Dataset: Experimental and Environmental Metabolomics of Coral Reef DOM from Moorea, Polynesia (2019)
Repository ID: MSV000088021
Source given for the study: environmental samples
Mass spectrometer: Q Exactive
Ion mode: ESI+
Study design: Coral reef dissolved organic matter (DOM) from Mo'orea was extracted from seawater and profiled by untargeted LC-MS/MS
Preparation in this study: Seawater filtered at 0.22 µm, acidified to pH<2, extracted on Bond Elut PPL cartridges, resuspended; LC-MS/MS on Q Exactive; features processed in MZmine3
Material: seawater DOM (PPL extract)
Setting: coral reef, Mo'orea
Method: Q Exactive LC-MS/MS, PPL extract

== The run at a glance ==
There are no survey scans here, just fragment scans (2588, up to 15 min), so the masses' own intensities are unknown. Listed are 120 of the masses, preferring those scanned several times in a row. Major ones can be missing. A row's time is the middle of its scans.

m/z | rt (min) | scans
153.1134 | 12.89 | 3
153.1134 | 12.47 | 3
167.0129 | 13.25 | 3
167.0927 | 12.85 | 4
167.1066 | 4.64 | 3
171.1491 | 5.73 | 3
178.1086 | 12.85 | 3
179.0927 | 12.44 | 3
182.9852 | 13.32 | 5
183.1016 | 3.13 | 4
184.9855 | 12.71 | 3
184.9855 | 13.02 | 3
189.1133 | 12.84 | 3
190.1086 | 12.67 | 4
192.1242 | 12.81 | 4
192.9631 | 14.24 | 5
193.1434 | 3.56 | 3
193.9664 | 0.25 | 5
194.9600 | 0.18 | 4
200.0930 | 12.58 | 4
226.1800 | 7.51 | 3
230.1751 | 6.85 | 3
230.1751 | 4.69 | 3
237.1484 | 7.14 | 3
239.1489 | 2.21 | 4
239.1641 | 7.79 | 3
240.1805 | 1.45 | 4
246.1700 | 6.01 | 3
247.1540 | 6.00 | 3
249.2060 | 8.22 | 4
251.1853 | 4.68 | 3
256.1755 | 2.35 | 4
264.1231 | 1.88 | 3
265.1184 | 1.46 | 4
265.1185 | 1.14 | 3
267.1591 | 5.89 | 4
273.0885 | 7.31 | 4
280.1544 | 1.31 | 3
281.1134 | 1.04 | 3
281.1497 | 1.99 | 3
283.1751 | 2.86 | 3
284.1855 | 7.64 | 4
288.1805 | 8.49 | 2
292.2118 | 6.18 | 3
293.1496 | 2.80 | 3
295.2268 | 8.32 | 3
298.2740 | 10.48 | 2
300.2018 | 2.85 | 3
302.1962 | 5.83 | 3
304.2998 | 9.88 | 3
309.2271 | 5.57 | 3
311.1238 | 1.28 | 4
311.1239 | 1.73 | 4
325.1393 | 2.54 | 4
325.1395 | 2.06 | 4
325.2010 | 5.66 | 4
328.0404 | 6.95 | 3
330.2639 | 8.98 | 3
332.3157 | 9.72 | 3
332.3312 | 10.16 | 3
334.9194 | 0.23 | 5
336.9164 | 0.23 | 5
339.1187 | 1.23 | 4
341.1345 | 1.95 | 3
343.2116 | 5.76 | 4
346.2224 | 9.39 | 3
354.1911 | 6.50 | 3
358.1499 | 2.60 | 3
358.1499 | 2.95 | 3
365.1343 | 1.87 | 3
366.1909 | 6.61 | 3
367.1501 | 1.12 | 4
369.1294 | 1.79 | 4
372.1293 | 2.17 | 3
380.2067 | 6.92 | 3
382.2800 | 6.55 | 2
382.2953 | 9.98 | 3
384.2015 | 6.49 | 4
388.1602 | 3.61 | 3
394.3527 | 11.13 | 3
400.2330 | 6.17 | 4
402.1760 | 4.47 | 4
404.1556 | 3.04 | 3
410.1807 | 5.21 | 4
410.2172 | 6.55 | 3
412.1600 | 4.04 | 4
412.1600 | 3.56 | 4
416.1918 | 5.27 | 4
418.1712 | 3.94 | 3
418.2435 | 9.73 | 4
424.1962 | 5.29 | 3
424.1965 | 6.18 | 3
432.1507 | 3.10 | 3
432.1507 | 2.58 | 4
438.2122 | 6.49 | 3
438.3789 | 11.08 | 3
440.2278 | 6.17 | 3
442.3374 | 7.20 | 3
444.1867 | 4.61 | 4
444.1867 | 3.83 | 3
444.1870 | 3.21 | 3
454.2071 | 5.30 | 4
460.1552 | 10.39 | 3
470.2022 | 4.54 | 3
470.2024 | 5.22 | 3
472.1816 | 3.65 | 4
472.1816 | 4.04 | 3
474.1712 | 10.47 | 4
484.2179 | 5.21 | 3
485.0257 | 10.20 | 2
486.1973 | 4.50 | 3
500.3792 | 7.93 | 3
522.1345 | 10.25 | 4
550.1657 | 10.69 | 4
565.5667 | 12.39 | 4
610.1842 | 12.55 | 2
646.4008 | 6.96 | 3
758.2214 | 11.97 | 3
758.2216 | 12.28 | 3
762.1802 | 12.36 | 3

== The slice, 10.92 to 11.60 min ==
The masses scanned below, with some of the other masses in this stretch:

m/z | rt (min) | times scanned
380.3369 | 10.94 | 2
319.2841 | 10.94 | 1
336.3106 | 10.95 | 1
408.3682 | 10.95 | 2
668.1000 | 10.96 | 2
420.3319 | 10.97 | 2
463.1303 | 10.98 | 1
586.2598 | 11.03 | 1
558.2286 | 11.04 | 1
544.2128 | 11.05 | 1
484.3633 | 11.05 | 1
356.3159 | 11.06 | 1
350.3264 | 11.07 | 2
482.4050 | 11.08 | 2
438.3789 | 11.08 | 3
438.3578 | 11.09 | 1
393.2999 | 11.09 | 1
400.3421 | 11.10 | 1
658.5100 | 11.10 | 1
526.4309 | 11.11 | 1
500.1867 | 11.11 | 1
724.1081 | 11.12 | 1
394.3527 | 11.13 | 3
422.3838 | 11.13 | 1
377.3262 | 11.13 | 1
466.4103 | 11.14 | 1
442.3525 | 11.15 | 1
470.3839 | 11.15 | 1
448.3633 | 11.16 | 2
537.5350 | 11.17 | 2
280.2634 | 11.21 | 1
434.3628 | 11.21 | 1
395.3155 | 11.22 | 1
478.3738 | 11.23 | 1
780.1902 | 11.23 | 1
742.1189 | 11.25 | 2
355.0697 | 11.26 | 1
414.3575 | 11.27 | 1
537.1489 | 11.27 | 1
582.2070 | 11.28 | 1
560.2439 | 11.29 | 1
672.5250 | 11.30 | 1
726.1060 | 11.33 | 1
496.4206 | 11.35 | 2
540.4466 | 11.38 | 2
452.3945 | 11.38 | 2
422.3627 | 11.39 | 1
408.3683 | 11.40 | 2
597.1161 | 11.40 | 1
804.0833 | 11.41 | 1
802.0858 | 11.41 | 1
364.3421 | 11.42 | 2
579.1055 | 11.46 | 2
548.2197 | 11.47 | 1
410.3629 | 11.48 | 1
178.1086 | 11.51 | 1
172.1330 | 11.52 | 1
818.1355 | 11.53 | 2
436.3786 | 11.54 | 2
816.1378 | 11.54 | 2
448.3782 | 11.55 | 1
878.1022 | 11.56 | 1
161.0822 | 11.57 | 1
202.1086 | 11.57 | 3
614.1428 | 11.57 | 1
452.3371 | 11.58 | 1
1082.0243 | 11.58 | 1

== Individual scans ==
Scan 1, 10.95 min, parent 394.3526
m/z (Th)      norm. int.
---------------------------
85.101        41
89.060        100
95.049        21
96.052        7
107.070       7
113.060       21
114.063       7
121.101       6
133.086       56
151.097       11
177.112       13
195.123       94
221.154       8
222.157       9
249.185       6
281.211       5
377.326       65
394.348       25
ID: Ion formula probably C21H48NO5+. Another ion of the same compound would help confirm this. Confidence 0.68.
Peaks:
  85.101 = C6H13+
  95.049 = C6H7O+
  107.070 = C4H11O3+
  113.060 = C6H9O2+
  121.101 = C9H13+
  151.097 = C6H15O4+
  195.123 = C8H19O5+
  377.326 = C21H45O5+ loss of NH3

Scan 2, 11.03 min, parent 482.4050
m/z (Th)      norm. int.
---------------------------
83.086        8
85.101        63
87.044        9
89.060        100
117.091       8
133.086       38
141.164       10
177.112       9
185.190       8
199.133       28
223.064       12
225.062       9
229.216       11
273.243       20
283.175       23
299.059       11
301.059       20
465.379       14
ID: C25H56NO7+; most likely C25H52O7 as [M+NH4]+. No structure assigned. Confidence 0.84. Likely class: Organooxygen compounds. This scan alone may not settle the call.
Peaks:
  83.086 = C6H11+
  85.101 = C6H13+
  87.044 = C4H7O2+
  117.091 = C6H13O2+
  141.164 = C10H21+
  185.190 = C12H25O+
  199.133 = C11H19O3+
  229.216 = C14H29O2+
  283.175 = C12H27O7+
  465.379 = C25H53O7+ loss of NH3
Chance of each structure for C25H52O7 [M+NH4]+:
  CCCCCCCCCCCCCOCCOCCOCCOCCOCCOCCO 22%
  CCCCCCCCCCCC(C)OCCOCCOCCOCCOCCOCCO (in silico) 6%
  not listed 72%

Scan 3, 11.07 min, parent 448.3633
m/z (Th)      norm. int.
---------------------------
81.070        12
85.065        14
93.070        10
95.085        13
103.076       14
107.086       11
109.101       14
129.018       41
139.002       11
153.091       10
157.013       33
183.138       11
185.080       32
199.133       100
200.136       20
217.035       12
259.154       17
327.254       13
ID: C24H50NO6+; most likely C24H46O6 as [M+NH4]+. No structure assigned. This scan alone may not settle the call. Confidence 0.92.
Peaks:
  81.070 = C6H9+
  85.065 = C5H9O+
  93.070 = C7H9+
  95.085 = C7H11+
  103.076 = C5H11O2+
  107.086 = C8H11+
  109.101 = C8H13+
  129.018 = C5H5O4+
  153.091 = C9H13O2+
  183.138 = C11H19O2+
  185.080 = C9H13O4+
  199.133 = C11H19O3+

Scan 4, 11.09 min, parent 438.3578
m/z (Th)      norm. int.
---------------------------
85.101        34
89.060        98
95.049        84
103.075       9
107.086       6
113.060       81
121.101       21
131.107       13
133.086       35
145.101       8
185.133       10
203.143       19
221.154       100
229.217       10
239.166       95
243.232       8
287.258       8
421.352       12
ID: Ion formula probably C26H48NO4+. Confidence 0.66.
Peaks:
  85.101 = C6H13+
  95.049 = C6H7O+
  103.075 = C5H11O2+
  107.086 = C8H11+
  113.060 = C6H9O2+
  121.101 = C9H13+
  131.107 = C7H15O2+
  145.101 = C11H13+
  185.133 = C14H17+
  203.143 = C14H19O+
  221.154 = C14H21O2+
  229.217 = C14H29O2+
  239.166 = C17H21N+•
  243.232 = C15H31O2+
  287.258 = C17H35O3+

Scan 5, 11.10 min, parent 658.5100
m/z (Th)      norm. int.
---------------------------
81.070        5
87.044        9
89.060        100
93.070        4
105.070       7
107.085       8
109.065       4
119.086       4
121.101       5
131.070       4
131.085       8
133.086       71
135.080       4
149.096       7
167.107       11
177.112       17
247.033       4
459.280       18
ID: C33H72NO11+; most likely C33H68O11 as [M+NH4]+. No structure assigned. Confidence 0.74. Likely class: Organooxygen compounds.
Peaks:
  81.070 = C6H9+
  87.044 = C4H7O2+
  89.060 = C4H9O2+
  93.070 = C7H9+
  105.070 = C8H9+
  107.085 = C8H11+
  121.101 = C9H13+
  131.085 = C10H11+
  133.086 = C6H13O3+
  149.096 = C10H13O+
  167.107 = C10H15O2+
  177.112 = C8H17O4+
  459.280 = C20H43O11+
Chance of each structure for C33H68O11 [M+NH4]+:
  C13-Alcohol-10-ethoxylate, CCCCCCCCCCCCCOCCOCCOCCOCCOCCOCCOCCOCCOCCOCCO 22%
  CCCCCCCCCCCC(C)OCCOCCOCCOCCOCCOCCOCCOCCOCCOCCO 20%
  CC(C)CCCCCCCCCCOCCOCCOCCOCCOCCOCCOCCOCCOCCOCCO 5%
  not listed 53%

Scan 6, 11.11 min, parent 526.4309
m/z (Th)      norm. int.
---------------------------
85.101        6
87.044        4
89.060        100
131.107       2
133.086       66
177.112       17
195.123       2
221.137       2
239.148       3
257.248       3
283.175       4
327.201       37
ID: C27H60NO8+; most likely C27H56O8 as [M+NH4]+. No structure assigned. Confidence 0.99.
Peaks:
  85.101 = C6H13+
  327.201 = C14H31O8+
Chance of each structure for C27H56O8 [M+NH4]+:
  CCCCCCCCCCCCCOCCOCCOCCOCCOCCOCCOCCO 19%
  CCCCCCCCCCCC(C)OCCOCCOCCOCCOCCOCCOCCO (in silico) 10%
  not listed 71%

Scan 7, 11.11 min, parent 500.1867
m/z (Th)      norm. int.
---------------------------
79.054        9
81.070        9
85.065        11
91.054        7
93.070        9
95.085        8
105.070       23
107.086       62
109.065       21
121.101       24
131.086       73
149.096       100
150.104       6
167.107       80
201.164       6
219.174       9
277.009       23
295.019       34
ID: Fragments with one fitting formula: 167.107 C10H15O2+, 149.096 C10H13O+, 131.086 C10H11+, 121.101 C9H13+, 109.065 C7H9O+, 107.086 C8H11+, 105.070 C8H9+, 95.085 C7H11+, 93.070 C7H9+, 91.054 C7H7+, 85.065 C5H9O+, 81.070 C6H9+, 79.054 C6H7+. Candidate ion formulas, none certain: C21H30N3O11+ 0.16. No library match.

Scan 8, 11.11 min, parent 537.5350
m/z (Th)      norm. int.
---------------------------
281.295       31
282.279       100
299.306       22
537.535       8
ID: [M+H]+ of C34H68N2O2; probably N-[2-(hexadecanoylamino)ethyl]hexadecanamide, CCCCCCCCCCCCCCCC(=O)NCCNC(=O)CCCCCCCCCCCCCCC or a near isomer. Confidence 0.73. Likely class: Fatty Acyls.
Peaks:
  281.295 = C18H37N2+
  282.279 = C18H36NO+
  299.306 = C18H39N2O+
  537.535 = precursor

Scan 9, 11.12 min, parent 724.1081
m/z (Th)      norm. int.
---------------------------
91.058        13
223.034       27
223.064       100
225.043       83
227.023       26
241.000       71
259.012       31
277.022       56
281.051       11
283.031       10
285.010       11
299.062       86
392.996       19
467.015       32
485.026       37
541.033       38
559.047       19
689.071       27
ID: Mass differences fit H2O + NH3 to 689.071. No confident formula. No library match.

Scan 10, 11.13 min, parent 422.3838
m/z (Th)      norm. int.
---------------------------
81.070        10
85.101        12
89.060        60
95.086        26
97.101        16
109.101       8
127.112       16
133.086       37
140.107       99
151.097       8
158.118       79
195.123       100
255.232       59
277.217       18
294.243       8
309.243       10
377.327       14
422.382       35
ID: Ion formula probably C23H52NO5+. Confidence 0.64.
Peaks:
  81.070 = C6H9+
  85.101 = C6H13+
  95.086 = C7H11+
  97.101 = C7H13+
  109.101 = C8H13+
  127.112 = C8H15O+
  151.097 = C6H15O4+
  158.118 = C8H16NO2+
  195.123 = C8H19O5+
  377.327 = C21H45O5+ loss of C2H7N
  422.382 = precursor

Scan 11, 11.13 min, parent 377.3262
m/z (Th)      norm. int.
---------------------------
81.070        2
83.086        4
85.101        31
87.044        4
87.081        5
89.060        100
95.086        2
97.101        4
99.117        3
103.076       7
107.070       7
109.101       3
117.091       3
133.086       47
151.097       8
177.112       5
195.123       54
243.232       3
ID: C21H45O5+; most likely C21H44O5 as [M+H]+. No structure assigned. Confidence 0.97. Likely class: Organooxygen compounds.
Peaks:
  85.101 = C6H13+
  87.044 = C4H7O2+
  87.081 = C5H11O+
  97.101 = C7H13+
  103.076 = C5H11O2+
  107.070 = C4H11O3+
  151.097 = C6H15O4+
  195.123 = C8H19O5+
Chance of each structure for C21H44O5 [M+H]+:
  2-[2-[2-(2-tridecoxyethoxy)ethoxy]ethoxy]ethanol, CCCCCCCCCCCCCOCCOCCOCCOCCO 43%
  2-[2-[2-[2-(11-methyldodecoxy)ethoxy]ethoxy]ethoxy]ethanol, CC(C)CCCCCCCCCCOCCOCCOCCOCCO 5%
  not listed 52%

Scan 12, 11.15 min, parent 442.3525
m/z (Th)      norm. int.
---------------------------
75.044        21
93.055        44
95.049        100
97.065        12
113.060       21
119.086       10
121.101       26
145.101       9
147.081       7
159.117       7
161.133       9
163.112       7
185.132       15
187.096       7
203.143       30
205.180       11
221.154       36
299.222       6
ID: The ion is C25H48NO5+. Confidence 0.98.
Peaks:
  75.044 = C3H7O2+
  93.055 = C3H9O3+
  95.049 = C6H7O+
  97.065 = C6H9O+
  113.060 = C6H9O2+
  119.086 = C9H11+
  121.101 = C9H13+
  145.101 = C11H13+
  147.081 = C10H11O+
  159.117 = C12H15+
  161.133 = C12H17+
  163.112 = C11H15O+
  185.132 = C14H17+
  187.096 = C9H15O4+
  203.143 = C14H19O+
  205.180 = C11H25O3+
  221.154 = C14H21O2+
  299.222 = C17H31O4+

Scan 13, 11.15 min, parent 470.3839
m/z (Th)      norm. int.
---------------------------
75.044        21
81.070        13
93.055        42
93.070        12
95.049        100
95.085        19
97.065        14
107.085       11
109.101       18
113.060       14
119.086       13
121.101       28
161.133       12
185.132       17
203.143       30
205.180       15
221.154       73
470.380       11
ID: The ion is C27H52NO5+. Confidence 0.91.
Peaks:
  75.044 = C3H7O2+
  81.070 = C6H9+
  93.055 = C3H9O3+
  93.070 = C7H9+
  95.049 = C6H7O+
  95.085 = C7H11+
  97.065 = C6H9O+
  107.085 = C8H11+
  109.101 = C8H13+
  113.060 = C6H9O2+
  119.086 = C9H11+
  121.101 = C9H13+
  161.133 = C12H17+
  185.132 = C14H17+
  203.143 = C14H19O+
  205.180 = C11H25O3+
  221.154 = C14H21O2+
  470.380 = precursor

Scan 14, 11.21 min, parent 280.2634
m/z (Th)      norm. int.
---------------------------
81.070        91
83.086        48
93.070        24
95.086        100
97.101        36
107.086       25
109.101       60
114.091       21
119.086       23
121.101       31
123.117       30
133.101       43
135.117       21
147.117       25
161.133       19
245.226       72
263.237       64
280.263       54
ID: The ion is C18H34NO+. Confidence 0.99.
Peaks:
  81.070 = C6H9+
  83.086 = C6H11+
  93.070 = C7H9+
  95.086 = C7H11+
  97.101 = C7H13+
  107.086 = C8H11+
  109.101 = C8H13+
  114.091 = C6H12NO+
  119.086 = C9H11+
  121.101 = C9H13+
  123.117 = C9H15+
  133.101 = C10H13+
  135.117 = C10H15+
  147.117 = C11H15+
  245.226 = C18H29+ loss of H2O + NH3
  263.237 = C18H31O+ loss of NH3
  280.263 = precursor

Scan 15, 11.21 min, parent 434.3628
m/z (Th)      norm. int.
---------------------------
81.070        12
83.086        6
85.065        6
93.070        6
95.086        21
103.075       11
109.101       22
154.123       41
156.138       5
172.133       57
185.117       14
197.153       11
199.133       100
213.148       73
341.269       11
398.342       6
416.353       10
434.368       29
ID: C27H48NO3+; most likely C27H47NO3 as [M+H]+. No structure assigned. Confidence 0.71.
Peaks:
  81.070 = C6H9+
  83.086 = C6H11+
  85.065 = C5H9O+
  93.070 = C7H9+
  95.086 = C7H11+
  103.075 = C5H11O2+
  109.101 = C8H13+
  154.123 = C9H16NO+
  156.138 = C9H18NO+
  172.133 = C9H18NO2+
  185.117 = C10H17O3+
  197.153 = C12H21O2+
  199.133 = C11H19O3+
  213.148 = C12H21O3+
  398.342 = C27H44NO+ loss of 2 H2O
  416.353 = C27H46NO2+ loss of H2O
  434.368 = precursor

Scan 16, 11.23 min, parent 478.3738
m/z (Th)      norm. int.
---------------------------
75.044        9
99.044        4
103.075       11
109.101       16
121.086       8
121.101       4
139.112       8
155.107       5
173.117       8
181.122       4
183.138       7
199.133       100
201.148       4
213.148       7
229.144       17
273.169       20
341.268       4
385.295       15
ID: C25H52NO7+; most likely C25H48O7 as [M+NH4]+. No structure assigned. Confidence 0.93.
Peaks:
  75.044 = C3H7O2+
  103.075 = C5H11O2+
  109.101 = C8H13+
  121.086 = C5H13O3+
  139.112 = C9H15O+
  155.107 = C9H15O2+
  173.117 = C9H17O3+
  181.122 = C11H17O2+
  183.138 = C11H19O2+
  199.133 = C11H19O3+
  201.148 = C11H21O3+
  213.148 = C12H21O3+
  229.144 = C12H21O4+
  385.295 = C22H41O5+

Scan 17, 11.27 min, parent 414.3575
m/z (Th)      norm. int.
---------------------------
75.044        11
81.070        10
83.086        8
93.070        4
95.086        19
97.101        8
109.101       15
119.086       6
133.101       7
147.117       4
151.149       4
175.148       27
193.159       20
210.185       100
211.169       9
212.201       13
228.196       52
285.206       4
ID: Ion formula probably C24H48NO4+. Confidence 0.85.
Peaks:
  75.044 = C3H7O2+
  81.070 = C6H9+
  83.086 = C6H11+
  93.070 = C7H9+
  95.086 = C7H11+
  97.101 = C7H13+
  109.101 = C8H13+
  119.086 = C9H11+
  133.101 = C10H13+
  147.117 = C11H15+
  151.149 = C11H19+
  175.148 = C13H19+
  193.159 = C13H21O+
  210.185 = C13H24NO+
  211.169 = C13H23O2+
  212.201 = C13H26NO+
  228.196 = C13H26NO2+
  285.206 = C16H29O4+

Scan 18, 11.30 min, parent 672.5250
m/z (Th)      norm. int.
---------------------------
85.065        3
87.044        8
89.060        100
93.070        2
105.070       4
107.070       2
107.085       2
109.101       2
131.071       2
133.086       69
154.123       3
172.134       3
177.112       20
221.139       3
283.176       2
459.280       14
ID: C34H74NO11+; most likely C34H70O11 as [M+NH4]+. No structure assigned. Confidence 0.91.
Peaks:
  87.044 = C4H7O2+
  89.060 = C4H9O2+
  133.086 = C6H13O3+
  177.112 = C8H17O4+
  459.280 = C20H43O11+
Chance of each structure for C34H70O11 [M+NH4]+:
  CCCCCCCCCCCCCCOCCOCCOCCOCCOCCOCCOCCOCCOCCOCCO 28%
  CCCCCCCCCCCCC(C)OCCOCCOCCOCCOCCOCCOCCOCCOCCOCCO (in silico) 5%
  not listed 67%

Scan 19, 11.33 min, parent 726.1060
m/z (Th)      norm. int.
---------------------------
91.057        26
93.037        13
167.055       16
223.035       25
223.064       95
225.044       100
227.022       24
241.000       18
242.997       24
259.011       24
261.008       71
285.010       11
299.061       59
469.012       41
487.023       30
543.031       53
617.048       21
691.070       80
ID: Mass differences fit H2O + NH3 to 691.070. No confident formula. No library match.

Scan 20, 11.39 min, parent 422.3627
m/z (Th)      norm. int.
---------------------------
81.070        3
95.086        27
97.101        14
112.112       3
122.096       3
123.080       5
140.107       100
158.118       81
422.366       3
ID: C26H48NO3+; most likely C26H47NO3 as [M+H]+. No structure assigned. Confidence 0.81.
Peaks:
  95.086 = C7H11+
  97.101 = C7H13+
  123.080 = C8H11O+
  140.107 = C8H14NO+
  158.118 = C8H16NO2+
  422.366 = precursor

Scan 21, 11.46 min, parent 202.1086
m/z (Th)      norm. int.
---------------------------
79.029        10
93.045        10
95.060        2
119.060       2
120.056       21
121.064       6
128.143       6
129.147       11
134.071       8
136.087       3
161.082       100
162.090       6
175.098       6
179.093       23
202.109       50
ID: The ion is C10H12N5+. Confidence 0.99.
Peaks:
  79.029 = C4H3N2+
  93.045 = C5H5N2+
  120.056 = C6H6N3+ loss of C4H6N2
  134.071 = C7H8N3+ loss of C3H4N2
  161.082 = C8H9N4+ loss of C2H3N
  175.098 = C9H11N4+ loss of HCN
  202.109 = precursor

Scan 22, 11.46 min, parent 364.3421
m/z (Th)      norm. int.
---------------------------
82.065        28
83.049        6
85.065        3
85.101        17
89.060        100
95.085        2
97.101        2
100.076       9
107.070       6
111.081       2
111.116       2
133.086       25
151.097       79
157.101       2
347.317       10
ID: The ion is C20H46NO4+. Confidence 1.00.
Peaks:
  83.049 = C5H7O+
  85.101 = C6H13+
  107.070 = C4H11O3+
  151.097 = C6H15O4+
  347.317 = C20H43O4+ loss of NH3

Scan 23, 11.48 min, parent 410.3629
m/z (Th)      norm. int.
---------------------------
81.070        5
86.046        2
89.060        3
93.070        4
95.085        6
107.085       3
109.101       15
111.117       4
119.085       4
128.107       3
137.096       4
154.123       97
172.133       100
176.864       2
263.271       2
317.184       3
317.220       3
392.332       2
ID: C25H48NO3+; most likely C25H47NO3 as [M+H]+. No structure assigned. Confidence 0.94.
Peaks:
  81.070 = C6H9+
  95.085 = C7H11+
  109.101 = C8H13+
  154.123 = C9H16NO+
  172.133 = C9H18NO2+
Chance of each structure for C25H47NO3 [M+H]+:
  CCCCCCCCCCCCCCCC(=O)NCC1(CC(=O)O)CCCCC1 (in silico) 15%
  2-(hexadecanoylamino)-6-methyl-5-methylideneheptanoic acid, C=C(CCC(NC(=O)CCCCCCCCCCCCCCC)C(=O)O)C(C)C 5%
  not listed 80%

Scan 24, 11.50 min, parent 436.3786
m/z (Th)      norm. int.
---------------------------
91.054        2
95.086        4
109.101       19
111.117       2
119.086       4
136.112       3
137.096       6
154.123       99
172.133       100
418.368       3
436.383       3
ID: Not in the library, but it fragments like FA 18:1 amide of gamma-aminobutyric acid offset by +68.0626 = +C5H8. Ion C27H50NO3+, neutral C27H49NO3. The formula is firmer than the structure.
Peaks:
  95.086 = C7H11+
  109.101 = C8H13+
  137.096 = C9H13O+
  154.123 = C9H16NO+
  172.133 = C9H18NO2+
  436.383 = precursor

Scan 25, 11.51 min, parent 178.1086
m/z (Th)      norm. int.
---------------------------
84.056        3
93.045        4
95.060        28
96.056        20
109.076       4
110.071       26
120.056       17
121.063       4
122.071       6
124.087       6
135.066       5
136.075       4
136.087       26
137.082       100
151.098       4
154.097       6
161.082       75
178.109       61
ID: The ion is C8H12N5+. Confidence 1.00.
Peaks:
  95.060 = C5H7N2+ loss of C3H5N3
  96.056 = C4H6N3+ loss of C4H6N2
  110.071 = C5H8N3+ loss of C3H4N2
  120.056 = C6H6N3+ loss of C2H6N2
  122.071 = C6H8N3+ loss of C2H4N2
  124.087 = C6H10N3+ loss of C2H2N2
  135.066 = C6H7N4+ loss of C2H5N
  136.087 = C7H10N3+ loss of CH2N2
  137.082 = C6H9N4+ loss of C2H3N
  151.098 = C7H11N4+ loss of HCN
  161.082 = C8H9N4+ loss of NH3
  178.109 = precursor

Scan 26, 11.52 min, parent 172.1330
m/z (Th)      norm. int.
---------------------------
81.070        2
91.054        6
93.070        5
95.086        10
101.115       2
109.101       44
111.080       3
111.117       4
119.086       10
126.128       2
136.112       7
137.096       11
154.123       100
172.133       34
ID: [M+H]+ of gabapentin (C9H17NO2); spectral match. NCC1(CC(=O)O)CCCCC1 Stereochemistry is not determined.
Peaks:
  81.070 = C6H9+ loss of C3H9NO2
  91.054 = C7H7+
  93.070 = C7H9+
  95.086 = C7H11+ loss of C2H7NO2
  109.101 = C8H13+ loss of CH5NO2
  119.086 = C9H11+ loss of 2 H2O + NH3
  126.128 = C8H16N+ loss of CH2O2
  136.112 = C9H14N+ loss of 2 H2O
  137.096 = C9H13O+ loss of H2O + NH3
  154.123 = C9H16NO+ loss of H2O
  172.133 = precursor

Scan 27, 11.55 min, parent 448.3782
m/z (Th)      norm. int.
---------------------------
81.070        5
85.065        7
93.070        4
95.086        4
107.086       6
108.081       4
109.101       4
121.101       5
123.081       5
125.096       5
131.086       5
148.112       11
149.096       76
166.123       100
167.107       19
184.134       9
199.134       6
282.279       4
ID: The ion is C28H50NO3+. Confidence 0.99.
Peaks:
  81.070 = C6H9+
  85.065 = C5H9O+
  95.086 = C7H11+
  107.086 = C8H11+
  108.081 = C7H10N+
  109.101 = C8H13+
  121.101 = C9H13+
  123.081 = C8H11O+
  125.096 = C8H13O+
  131.086 = C10H11+
  148.112 = C10H14N+
  149.096 = C10H13O+
  166.123 = C10H16NO+
  167.107 = C10H15O2+
  184.134 = C10H18NO2+
  199.134 = C11H19O3+

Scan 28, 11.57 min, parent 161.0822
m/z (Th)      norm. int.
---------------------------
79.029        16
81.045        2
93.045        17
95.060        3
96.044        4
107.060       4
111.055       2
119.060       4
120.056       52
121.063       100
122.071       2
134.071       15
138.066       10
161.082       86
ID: The ion is C8H9N4+. Confidence 1.00.
Peaks:
  79.029 = C4H3N2+ loss of C4H6N2
  93.045 = C5H5N2+ loss of C3H4N2
  120.056 = C6H6N3+ loss of C2H3N
  121.063 = C6H7N3+•
  134.071 = C7H8N3+ loss of HCN
  161.082 = precursor

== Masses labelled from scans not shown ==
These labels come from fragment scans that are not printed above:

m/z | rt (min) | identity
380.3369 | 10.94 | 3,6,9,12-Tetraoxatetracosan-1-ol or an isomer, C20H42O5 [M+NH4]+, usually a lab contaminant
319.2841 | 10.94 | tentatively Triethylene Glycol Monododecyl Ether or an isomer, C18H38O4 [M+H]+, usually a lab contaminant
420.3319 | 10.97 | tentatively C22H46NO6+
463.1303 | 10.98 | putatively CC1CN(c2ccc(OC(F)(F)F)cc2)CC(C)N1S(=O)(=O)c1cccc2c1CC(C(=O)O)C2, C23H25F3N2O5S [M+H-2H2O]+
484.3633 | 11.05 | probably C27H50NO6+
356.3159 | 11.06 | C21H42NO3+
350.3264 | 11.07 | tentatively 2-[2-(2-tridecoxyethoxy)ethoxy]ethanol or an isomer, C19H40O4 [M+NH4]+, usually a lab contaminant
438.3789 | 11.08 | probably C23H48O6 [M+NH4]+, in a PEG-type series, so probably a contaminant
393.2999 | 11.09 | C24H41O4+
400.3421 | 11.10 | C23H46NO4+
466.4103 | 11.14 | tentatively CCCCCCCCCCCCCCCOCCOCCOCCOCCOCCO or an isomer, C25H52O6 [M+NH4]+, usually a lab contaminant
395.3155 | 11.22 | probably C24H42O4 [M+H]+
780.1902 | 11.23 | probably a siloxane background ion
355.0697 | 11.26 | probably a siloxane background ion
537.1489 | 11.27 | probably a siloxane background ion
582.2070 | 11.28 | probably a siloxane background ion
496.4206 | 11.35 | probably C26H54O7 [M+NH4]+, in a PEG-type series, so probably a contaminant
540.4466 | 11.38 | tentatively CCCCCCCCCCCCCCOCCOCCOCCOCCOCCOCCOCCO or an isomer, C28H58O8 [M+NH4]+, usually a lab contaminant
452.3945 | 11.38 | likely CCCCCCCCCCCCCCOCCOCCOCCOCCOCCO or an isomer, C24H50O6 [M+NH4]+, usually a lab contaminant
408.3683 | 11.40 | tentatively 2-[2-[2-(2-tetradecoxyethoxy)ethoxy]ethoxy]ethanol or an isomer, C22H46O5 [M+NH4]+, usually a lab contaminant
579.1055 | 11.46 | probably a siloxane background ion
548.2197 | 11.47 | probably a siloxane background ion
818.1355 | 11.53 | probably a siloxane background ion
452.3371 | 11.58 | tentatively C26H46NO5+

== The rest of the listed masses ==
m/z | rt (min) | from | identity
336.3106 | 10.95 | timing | probably [M+NH4]+ of the molecule that gives 319.2841 (tentatively Triethylene Glycol Monododecyl Ether or an isomer), usually a lab contaminant
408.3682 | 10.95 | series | likely a PEG-type polymer or detergent, in a series 44.026 Da apart in neutral mass
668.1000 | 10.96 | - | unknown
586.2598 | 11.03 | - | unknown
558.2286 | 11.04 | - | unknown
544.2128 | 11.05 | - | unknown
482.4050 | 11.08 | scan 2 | probably C25H52O7 [M+NH4]+, in a PEG-type series, so probably a contaminant
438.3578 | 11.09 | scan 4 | tentatively C26H48NO4+
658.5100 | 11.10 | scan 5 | probably C33H68O11 [M+NH4]+
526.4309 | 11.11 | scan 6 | probably C27H56O8 [M+NH4]+, in a PEG-type series, so probably a contaminant
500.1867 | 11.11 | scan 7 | unknown
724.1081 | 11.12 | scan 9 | unknown
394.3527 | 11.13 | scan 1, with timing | probably [M+NH4]+ of the molecule that gives 377.3262 (C21H44O5)
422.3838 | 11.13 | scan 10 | tentatively C23H52NO5+
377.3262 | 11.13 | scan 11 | probably C21H44O5 [M+H]+
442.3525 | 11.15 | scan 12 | C25H48NO5+
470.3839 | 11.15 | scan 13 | C27H52NO5+
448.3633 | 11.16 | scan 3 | probably C24H46O6 [M+NH4]+
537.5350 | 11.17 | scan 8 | likely N-[2-(hexadecanoylamino)ethyl]hexadecanamide or an isomer, C34H68N2O2 [M+H]+, usually a lab contaminant
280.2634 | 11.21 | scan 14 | C18H34NO+
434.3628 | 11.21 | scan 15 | probably C27H47NO3 [M+H]+
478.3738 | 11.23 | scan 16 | probably C25H48O7 [M+NH4]+
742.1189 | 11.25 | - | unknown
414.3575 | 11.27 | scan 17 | tentatively C24H48NO4+
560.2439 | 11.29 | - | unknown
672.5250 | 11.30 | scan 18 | probably C34H70O11 [M+NH4]+, in a PEG-type series, so probably a contaminant
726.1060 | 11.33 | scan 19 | unknown
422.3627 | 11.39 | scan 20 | probably C26H47NO3 [M+H]+
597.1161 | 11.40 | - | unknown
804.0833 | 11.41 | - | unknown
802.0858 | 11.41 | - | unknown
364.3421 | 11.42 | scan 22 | C20H46NO4+, in a PEG-type series, so probably a contaminant
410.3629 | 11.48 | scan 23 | probably C25H47NO3 [M+H]+
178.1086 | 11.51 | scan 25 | C8H12N5+
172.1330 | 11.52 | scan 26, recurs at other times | putatively gabapentin, C9H17NO2 [M+H]+ (perhaps background, or a peak's tail)
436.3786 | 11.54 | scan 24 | C27H50NO3+
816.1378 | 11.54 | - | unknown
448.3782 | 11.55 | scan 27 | C28H50NO3+
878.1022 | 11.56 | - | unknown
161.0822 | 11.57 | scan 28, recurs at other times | C8H9N4+ (perhaps background, or a peak's tail)
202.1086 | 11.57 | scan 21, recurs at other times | C10H12N5+ (perhaps background, or a peak's tail)
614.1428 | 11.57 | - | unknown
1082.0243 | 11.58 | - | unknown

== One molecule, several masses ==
- At 10.94 min, 2 masses probably come from one molecule, tentatively Triethylene Glycol Monododecyl Ether or an isomer (C18H38O4), usually a lab contaminant: 319.2841 [M+H]+ and 336.3106 [M+NH4]+.
- At 11.13 min, 2 masses probably come from one molecule, C21H44O5: 377.3262 [M+H]+ and 394.3527 [M+NH4]+.